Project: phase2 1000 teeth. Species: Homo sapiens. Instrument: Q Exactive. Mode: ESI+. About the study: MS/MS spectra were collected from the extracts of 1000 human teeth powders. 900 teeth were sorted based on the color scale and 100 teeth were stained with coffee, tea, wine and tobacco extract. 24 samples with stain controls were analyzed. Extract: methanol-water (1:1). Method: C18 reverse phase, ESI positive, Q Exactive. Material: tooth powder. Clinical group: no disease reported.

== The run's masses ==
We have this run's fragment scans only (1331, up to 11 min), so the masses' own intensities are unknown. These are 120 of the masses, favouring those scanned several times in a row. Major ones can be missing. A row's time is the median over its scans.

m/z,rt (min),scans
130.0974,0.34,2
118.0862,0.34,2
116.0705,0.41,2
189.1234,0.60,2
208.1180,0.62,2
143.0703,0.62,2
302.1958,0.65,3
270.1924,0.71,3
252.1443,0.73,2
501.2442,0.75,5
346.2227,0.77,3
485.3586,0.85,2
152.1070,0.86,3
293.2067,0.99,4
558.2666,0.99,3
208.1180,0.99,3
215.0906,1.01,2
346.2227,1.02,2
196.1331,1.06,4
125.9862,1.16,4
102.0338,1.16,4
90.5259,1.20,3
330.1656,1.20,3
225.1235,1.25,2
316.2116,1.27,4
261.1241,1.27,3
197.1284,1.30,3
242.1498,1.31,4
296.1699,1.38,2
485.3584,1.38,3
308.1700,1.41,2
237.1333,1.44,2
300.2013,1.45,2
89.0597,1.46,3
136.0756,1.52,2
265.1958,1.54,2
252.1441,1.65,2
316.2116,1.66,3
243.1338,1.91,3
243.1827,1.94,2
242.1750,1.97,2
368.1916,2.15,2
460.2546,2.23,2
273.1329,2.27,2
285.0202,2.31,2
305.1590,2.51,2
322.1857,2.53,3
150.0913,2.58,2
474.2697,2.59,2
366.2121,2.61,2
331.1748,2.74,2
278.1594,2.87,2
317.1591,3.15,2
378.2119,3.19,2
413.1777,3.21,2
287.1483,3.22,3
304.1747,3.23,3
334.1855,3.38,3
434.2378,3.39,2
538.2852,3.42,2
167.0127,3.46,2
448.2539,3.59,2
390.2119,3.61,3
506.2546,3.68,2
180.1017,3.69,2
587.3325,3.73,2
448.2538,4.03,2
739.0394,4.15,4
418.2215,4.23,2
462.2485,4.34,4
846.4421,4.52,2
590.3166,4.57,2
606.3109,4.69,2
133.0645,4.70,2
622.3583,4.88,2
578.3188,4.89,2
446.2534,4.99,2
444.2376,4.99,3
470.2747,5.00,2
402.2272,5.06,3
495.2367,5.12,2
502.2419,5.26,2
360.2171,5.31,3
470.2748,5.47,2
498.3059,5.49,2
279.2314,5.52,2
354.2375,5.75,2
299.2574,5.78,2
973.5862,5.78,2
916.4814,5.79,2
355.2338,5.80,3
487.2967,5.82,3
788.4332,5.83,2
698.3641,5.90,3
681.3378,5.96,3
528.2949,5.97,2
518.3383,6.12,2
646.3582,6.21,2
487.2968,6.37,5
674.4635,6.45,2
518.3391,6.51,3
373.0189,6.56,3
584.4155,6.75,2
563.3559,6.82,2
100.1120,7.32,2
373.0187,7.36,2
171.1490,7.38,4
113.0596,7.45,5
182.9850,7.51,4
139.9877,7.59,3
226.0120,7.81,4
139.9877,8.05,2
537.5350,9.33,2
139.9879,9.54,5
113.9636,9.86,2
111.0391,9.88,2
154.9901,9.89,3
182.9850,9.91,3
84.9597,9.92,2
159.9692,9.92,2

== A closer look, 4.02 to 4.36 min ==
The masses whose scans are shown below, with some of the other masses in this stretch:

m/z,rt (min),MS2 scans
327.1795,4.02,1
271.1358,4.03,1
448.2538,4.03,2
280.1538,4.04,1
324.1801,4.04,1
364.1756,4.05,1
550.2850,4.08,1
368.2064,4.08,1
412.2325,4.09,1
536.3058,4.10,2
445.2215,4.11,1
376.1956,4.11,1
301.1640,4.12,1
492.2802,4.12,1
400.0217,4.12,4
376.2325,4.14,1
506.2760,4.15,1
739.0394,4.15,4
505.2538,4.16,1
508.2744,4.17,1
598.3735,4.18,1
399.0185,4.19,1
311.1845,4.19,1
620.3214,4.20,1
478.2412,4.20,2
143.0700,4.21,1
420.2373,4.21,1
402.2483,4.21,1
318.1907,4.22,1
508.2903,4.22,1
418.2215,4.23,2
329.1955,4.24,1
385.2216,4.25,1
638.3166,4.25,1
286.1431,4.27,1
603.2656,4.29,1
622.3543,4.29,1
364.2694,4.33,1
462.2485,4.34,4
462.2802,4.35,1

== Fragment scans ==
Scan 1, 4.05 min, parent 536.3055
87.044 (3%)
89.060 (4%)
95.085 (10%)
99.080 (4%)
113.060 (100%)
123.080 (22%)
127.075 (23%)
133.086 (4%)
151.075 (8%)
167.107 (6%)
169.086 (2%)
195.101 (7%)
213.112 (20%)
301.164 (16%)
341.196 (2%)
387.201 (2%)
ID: Likely formula C25H42O11 ([M+NH4]+, ion C25H46NO11+).
Peak formulas, by exact mass:
95.085 C7H11+
99.080 C6H11O+
113.060 C6H9O2+
123.080 C8H11O+
127.075 C7H11O2+
133.086 C6H13O3+
151.075 C9H11O2+
167.107 C10H15O2+
195.101 C11H15O3+
213.112 C11H17O4+
301.164 C15H25O6+

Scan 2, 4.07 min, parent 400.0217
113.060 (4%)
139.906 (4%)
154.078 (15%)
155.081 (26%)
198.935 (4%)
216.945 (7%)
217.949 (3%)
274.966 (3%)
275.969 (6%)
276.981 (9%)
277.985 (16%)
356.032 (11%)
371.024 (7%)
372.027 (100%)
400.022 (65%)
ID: Precursor loses CO to 372.027, CO2 to 356.032.

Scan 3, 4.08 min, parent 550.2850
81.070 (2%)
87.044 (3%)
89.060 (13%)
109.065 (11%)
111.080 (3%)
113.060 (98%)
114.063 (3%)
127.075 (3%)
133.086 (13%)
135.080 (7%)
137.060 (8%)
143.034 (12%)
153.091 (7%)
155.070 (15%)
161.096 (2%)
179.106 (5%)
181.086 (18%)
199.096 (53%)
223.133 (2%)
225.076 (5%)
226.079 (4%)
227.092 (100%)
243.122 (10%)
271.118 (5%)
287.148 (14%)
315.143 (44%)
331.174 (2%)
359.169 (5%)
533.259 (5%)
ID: Likely formula C25H40O12 ([M+NH4]+, ion C25H44NO12+).
Peak formulas, by exact mass:
89.060 C4H9O2+
109.065 C7H9O+
113.060 C6H9O2+
133.086 C6H13O3+
135.080 C9H11O+
137.060 C8H9O2+
143.034 C6H7O4+
153.091 C9H13O2+
155.070 C8H11O3+
179.106 C11H15O2+
181.086 C10H13O3+
199.096 C10H15O4+
225.076 C11H13O5+
227.092 C11H15O5+
243.122 C12H19O5+
271.118 C13H19O6+
287.148 C14H23O6+
315.143 C15H23O7+
359.169 C17H27O8+
533.259 C25H41O12+ (loss of NH3)

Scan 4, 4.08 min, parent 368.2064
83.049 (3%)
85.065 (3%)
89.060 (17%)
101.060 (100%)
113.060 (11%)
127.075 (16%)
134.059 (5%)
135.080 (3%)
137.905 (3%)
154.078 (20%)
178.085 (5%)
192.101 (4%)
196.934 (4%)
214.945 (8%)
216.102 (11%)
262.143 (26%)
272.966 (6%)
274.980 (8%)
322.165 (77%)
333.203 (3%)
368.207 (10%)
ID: Ion formula probably C19H30NO6+.
Peak formulas, by exact mass:
89.060 C4H9O2+
101.060 C5H9O2+
113.060 C6H9O2+
127.075 C7H11O2+
134.059 C8H8NO+
154.078 C12H10+•
262.143 C15H20NO3+
322.165 C17H24NO5+ (loss of C2H6O)
368.207 C19H30NO6+ (precursor)

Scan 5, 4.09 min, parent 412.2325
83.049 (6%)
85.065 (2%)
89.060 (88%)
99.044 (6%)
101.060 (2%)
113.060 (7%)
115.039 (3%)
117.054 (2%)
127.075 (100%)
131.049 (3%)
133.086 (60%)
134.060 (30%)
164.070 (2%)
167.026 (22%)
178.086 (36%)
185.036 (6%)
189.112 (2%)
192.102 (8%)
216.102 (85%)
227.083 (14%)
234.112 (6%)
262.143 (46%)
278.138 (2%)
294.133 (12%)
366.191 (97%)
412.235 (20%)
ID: Likely formula C21H33NO7 ([M+H]+, ion C21H34NO7+).
Peak formulas, by exact mass:
83.049 C5H7O+
89.060 C4H9O2+
99.044 C5H7O2+
113.060 C6H9O2+
127.075 C7H11O2+
133.086 C6H13O3+
134.060 C8H8NO+
178.086 C10H12NO2+
192.102 C11H14NO2+
216.102 C13H14NO2+
234.112 C13H16NO3+
262.143 C15H20NO3+
294.133 C15H20NO5+
366.191 C19H28NO6+ (loss of C2H6O)
412.235 C21H34NO7+ (precursor)

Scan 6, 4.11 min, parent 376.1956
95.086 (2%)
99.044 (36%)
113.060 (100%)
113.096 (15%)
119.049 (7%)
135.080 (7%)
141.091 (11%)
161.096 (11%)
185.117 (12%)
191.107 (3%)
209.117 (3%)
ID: Ion formula probably C17H30NO8+.
Peak formulas, by exact mass:
99.044 C5H7O2+
113.060 C6H9O2+
113.096 C7H13O+
119.049 C8H7O+
135.080 C9H11O+
141.091 C8H13O2+
161.096 C11H13O+
185.117 C10H17O3+

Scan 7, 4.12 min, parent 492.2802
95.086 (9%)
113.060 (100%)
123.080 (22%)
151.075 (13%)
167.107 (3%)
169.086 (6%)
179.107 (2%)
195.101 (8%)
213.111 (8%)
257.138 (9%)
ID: Ion C23H42NO10+; neutral C23H38O10, RDBE 5; structure open.
Peak formulas, by exact mass:
95.086 C7H11+
113.060 C6H9O2+
123.080 C8H11O+
151.075 C9H11O2+
169.086 C9H13O3+
195.101 C11H15O3+
213.111 C11H17O4+
257.138 C13H21O5+

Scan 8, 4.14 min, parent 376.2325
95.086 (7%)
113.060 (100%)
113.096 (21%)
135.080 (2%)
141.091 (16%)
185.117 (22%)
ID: Ion formula C18H34NO7+; adduct and structure open. Class: Carboxylic acids and derivatives.
Peak formulas, by exact mass:
95.086 C7H11+
113.060 C6H9O2+
113.096 C7H13O+
141.091 C8H13O2+
185.117 C10H17O3+

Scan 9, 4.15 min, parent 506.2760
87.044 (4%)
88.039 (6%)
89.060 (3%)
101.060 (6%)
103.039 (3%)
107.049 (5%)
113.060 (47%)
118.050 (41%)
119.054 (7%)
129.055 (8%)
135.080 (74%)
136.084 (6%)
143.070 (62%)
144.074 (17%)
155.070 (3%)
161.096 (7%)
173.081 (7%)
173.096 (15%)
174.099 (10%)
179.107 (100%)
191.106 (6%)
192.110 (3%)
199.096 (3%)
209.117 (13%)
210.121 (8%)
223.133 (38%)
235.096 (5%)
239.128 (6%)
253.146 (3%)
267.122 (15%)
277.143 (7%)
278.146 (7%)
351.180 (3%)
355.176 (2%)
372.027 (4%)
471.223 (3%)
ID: Ion formula C27H40NO8+; adduct and structure open. Class: Benzene and substituted derivatives.
Peak formulas, by exact mass:
87.044 C4H7O2+
101.060 C5H9O2+
107.049 C7H7O+
113.060 C6H9O2+
129.055 C6H9O3+
135.080 C9H11O+
143.070 C7H11O3+
161.096 C11H13O+
173.081 C8H13O4+
173.096 C12H13O+
179.107 C11H15O2+
191.106 C12H15O2+
209.117 C12H17O3+
223.133 C13H19O3+
235.096 C13H15O4+
239.128 C13H19O4+
267.122 C14H19O5+
277.143 C16H21O4+

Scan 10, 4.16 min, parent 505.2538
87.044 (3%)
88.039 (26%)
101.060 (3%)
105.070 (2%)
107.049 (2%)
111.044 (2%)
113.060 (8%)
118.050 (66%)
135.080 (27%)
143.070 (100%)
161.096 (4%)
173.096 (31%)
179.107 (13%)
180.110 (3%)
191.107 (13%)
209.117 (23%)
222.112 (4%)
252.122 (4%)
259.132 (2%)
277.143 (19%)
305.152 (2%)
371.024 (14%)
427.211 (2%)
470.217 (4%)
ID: Candidate ion formulas, none certain: C26H37N2O8+ 0.51. Under C26H37N2O8+: fragments: 470.217 C26H32NO7+, 277.143 C16H21O4+, 209.117 C12H17O3+, 191.107 C12H15O2+, 179.107 C11H15O2+, 173.096 C12H13O+, 161.096 C11H13O+, 143.070 C7H11O3+, 135.080 C9H11O+, 118.050 C4H8NO3+, 113.060 C6H9O2+, 88.039 C3H6NO2+.

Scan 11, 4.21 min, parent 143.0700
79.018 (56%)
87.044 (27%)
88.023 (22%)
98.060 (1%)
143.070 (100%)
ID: Ion formula C7H11O3+; adduct and structure open.
Candidates for C7H10O3 [M+H]+, with the chance of each:
Glycidyl methacrylate, C=C(C)C(=O)OCC1CO1: 0.15
Diallyl carbonate, C=CCOC(=O)OCC=C: 0.04
none of these: 0.81
Peak formulas, by exact mass:
79.018 C5H3O+
87.044 C4H7O2+ (loss of C3H4O)
143.070 C7H11O3+ (precursor)

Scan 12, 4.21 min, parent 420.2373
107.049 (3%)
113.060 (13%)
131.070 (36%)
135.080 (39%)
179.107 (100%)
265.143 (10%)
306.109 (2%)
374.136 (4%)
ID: Likely formula C23H30O6 ([M+NH4]+, ion C23H34NO6+). Class: Benzene and substituted derivatives.
Peak formulas, by exact mass:
113.060 C6H9O2+
131.070 C6H11O3+
135.080 C9H11O+
179.107 C11H15O2+
265.143 C15H21O4+

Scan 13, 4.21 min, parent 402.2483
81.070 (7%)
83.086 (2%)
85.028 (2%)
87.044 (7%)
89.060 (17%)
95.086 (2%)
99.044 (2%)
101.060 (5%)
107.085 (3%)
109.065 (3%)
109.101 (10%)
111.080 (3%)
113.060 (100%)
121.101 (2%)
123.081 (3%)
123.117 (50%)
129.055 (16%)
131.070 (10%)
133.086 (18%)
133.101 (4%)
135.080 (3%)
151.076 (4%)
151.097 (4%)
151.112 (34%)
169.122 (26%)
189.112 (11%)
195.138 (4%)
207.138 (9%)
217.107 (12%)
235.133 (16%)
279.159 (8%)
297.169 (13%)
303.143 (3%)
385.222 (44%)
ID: Likely formula C20H32O7 ([M+NH4]+, ion C20H36NO7+).
Peak formulas, by exact mass:
81.070 C6H9+
87.044 C4H7O2+
89.060 C4H9O2+
101.060 C5H9O2+
109.101 C8H13+
113.060 C6H9O2+
123.117 C9H15+
129.055 C6H9O3+
131.070 C6H11O3+
133.086 C6H13O3+
133.101 C10H13+
151.097 C6H15O4+
151.112 C10H15O+
169.122 C10H17O2+
189.112 C9H17O4+
207.138 C13H19O2+
217.107 C10H17O5+
297.169 C16H25O5+
385.222 C20H33O7+ (loss of NH3)

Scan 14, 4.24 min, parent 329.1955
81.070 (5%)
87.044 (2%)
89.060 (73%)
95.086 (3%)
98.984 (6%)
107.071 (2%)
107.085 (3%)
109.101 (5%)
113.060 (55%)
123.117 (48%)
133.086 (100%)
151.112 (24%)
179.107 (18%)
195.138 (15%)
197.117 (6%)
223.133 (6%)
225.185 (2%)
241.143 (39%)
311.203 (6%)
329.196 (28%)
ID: Ion formula probably C17H29O6+.
Peak formulas, by exact mass:
81.070 C6H9+
89.060 C4H9O2+
109.101 C8H13+
113.060 C6H9O2+
123.117 C9H15+
133.086 C6H13O3+
151.112 C10H15O+
179.107 C11H15O2+
195.138 C12H19O2+
197.117 C11H17O3+
223.133 C13H19O3+
241.143 C13H21O4+ (loss of C4H8O2)
329.196 C17H29O6+ (precursor)

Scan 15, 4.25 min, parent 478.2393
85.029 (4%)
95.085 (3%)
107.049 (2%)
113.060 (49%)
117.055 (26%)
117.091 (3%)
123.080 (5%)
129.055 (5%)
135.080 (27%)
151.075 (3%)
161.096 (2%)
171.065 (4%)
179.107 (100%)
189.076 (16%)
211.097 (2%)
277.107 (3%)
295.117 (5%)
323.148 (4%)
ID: Candidate ion formulas, none certain: C20H36N3O10+ 0.32; C23H37NNaO8+ 0.11. By mass alone: 135.080 C9H11O+, 117.055 C5H9O3+, 113.060 C6H9O2+.

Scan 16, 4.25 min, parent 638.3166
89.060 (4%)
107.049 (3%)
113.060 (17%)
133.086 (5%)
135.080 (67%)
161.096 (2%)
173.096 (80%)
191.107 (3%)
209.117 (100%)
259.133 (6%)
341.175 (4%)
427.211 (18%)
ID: Ion formula probably C32H48NO12+.
Peak formulas, by exact mass:
113.060 C6H9O2+
133.086 C6H13O3+
135.080 C9H11O+
173.096 C12H13O+
209.117 C12H17O3+
259.133 C16H19O3+
341.175 C21H25O4+
427.211 C25H31O6+

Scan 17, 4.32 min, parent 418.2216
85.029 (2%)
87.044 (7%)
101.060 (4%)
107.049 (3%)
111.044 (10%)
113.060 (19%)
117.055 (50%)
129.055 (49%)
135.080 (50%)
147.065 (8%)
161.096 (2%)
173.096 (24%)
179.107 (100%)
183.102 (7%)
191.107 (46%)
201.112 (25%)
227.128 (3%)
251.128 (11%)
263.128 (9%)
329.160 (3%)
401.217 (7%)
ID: Likely formula C23H28O6 ([M+NH4]+, ion C23H32NO6+). Class: Benzene and substituted derivatives.
Peak formulas, by exact mass:
87.044 C4H7O2+
101.060 C5H9O2+
111.044 C6H7O2+
113.060 C6H9O2+
117.055 C5H9O3+
129.055 C6H9O3+
135.080 C9H11O+
147.065 C6H11O4+
173.096 C12H13O+
179.107 C11H15O2+
183.102 C10H15O3+
191.107 C12H15O2+
201.112 C10H17O4+
251.128 C14H19O4+
263.128 C15H19O4+

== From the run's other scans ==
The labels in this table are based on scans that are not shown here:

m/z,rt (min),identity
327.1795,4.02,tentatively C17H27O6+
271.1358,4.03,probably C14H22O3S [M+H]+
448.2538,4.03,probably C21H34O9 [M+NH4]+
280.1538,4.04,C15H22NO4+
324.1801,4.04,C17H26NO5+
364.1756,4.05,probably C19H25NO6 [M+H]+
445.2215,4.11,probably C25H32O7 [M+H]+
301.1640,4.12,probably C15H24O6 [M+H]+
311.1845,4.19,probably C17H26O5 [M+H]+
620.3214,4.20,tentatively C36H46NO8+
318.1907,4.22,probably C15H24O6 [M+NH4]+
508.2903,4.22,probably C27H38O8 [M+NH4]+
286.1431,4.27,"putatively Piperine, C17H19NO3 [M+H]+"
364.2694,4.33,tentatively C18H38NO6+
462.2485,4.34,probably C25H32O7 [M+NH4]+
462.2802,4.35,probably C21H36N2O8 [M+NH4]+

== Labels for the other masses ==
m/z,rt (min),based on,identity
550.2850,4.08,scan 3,probably C25H40O12 [M+NH4]+
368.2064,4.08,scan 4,tentatively C19H30NO6+
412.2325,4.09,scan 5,probably C21H33NO7 [M+H]+
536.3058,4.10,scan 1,probably C25H42O11 [M+NH4]+
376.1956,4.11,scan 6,tentatively C17H30NO8+
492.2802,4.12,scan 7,C23H42NO10+
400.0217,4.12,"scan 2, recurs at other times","unknown (perhaps background, or a peak's tail)"
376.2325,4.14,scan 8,C18H34NO7+
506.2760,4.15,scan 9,C27H40NO8+
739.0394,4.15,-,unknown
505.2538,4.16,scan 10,unknown
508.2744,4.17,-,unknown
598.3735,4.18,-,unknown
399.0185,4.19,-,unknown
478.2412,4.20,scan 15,unknown
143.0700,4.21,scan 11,C7H11O3+
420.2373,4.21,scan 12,probably C23H30O6 [M+NH4]+
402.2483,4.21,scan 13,probably C20H32O7 [M+NH4]+
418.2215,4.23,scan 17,probably C23H28O6 [M+NH4]+
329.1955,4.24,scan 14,tentatively C17H29O6+
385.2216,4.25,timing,probably [M+H]+ of the molecule that gives 402.2483 (C20H32O7)
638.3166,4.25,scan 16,tentatively C32H48NO12+
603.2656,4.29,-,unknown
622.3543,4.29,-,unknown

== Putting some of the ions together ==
- At 4.21 min, 2 masses probably come from one molecule, C20H32O7: 402.2483 [M+NH4]+ and 385.2216 [M+H]+.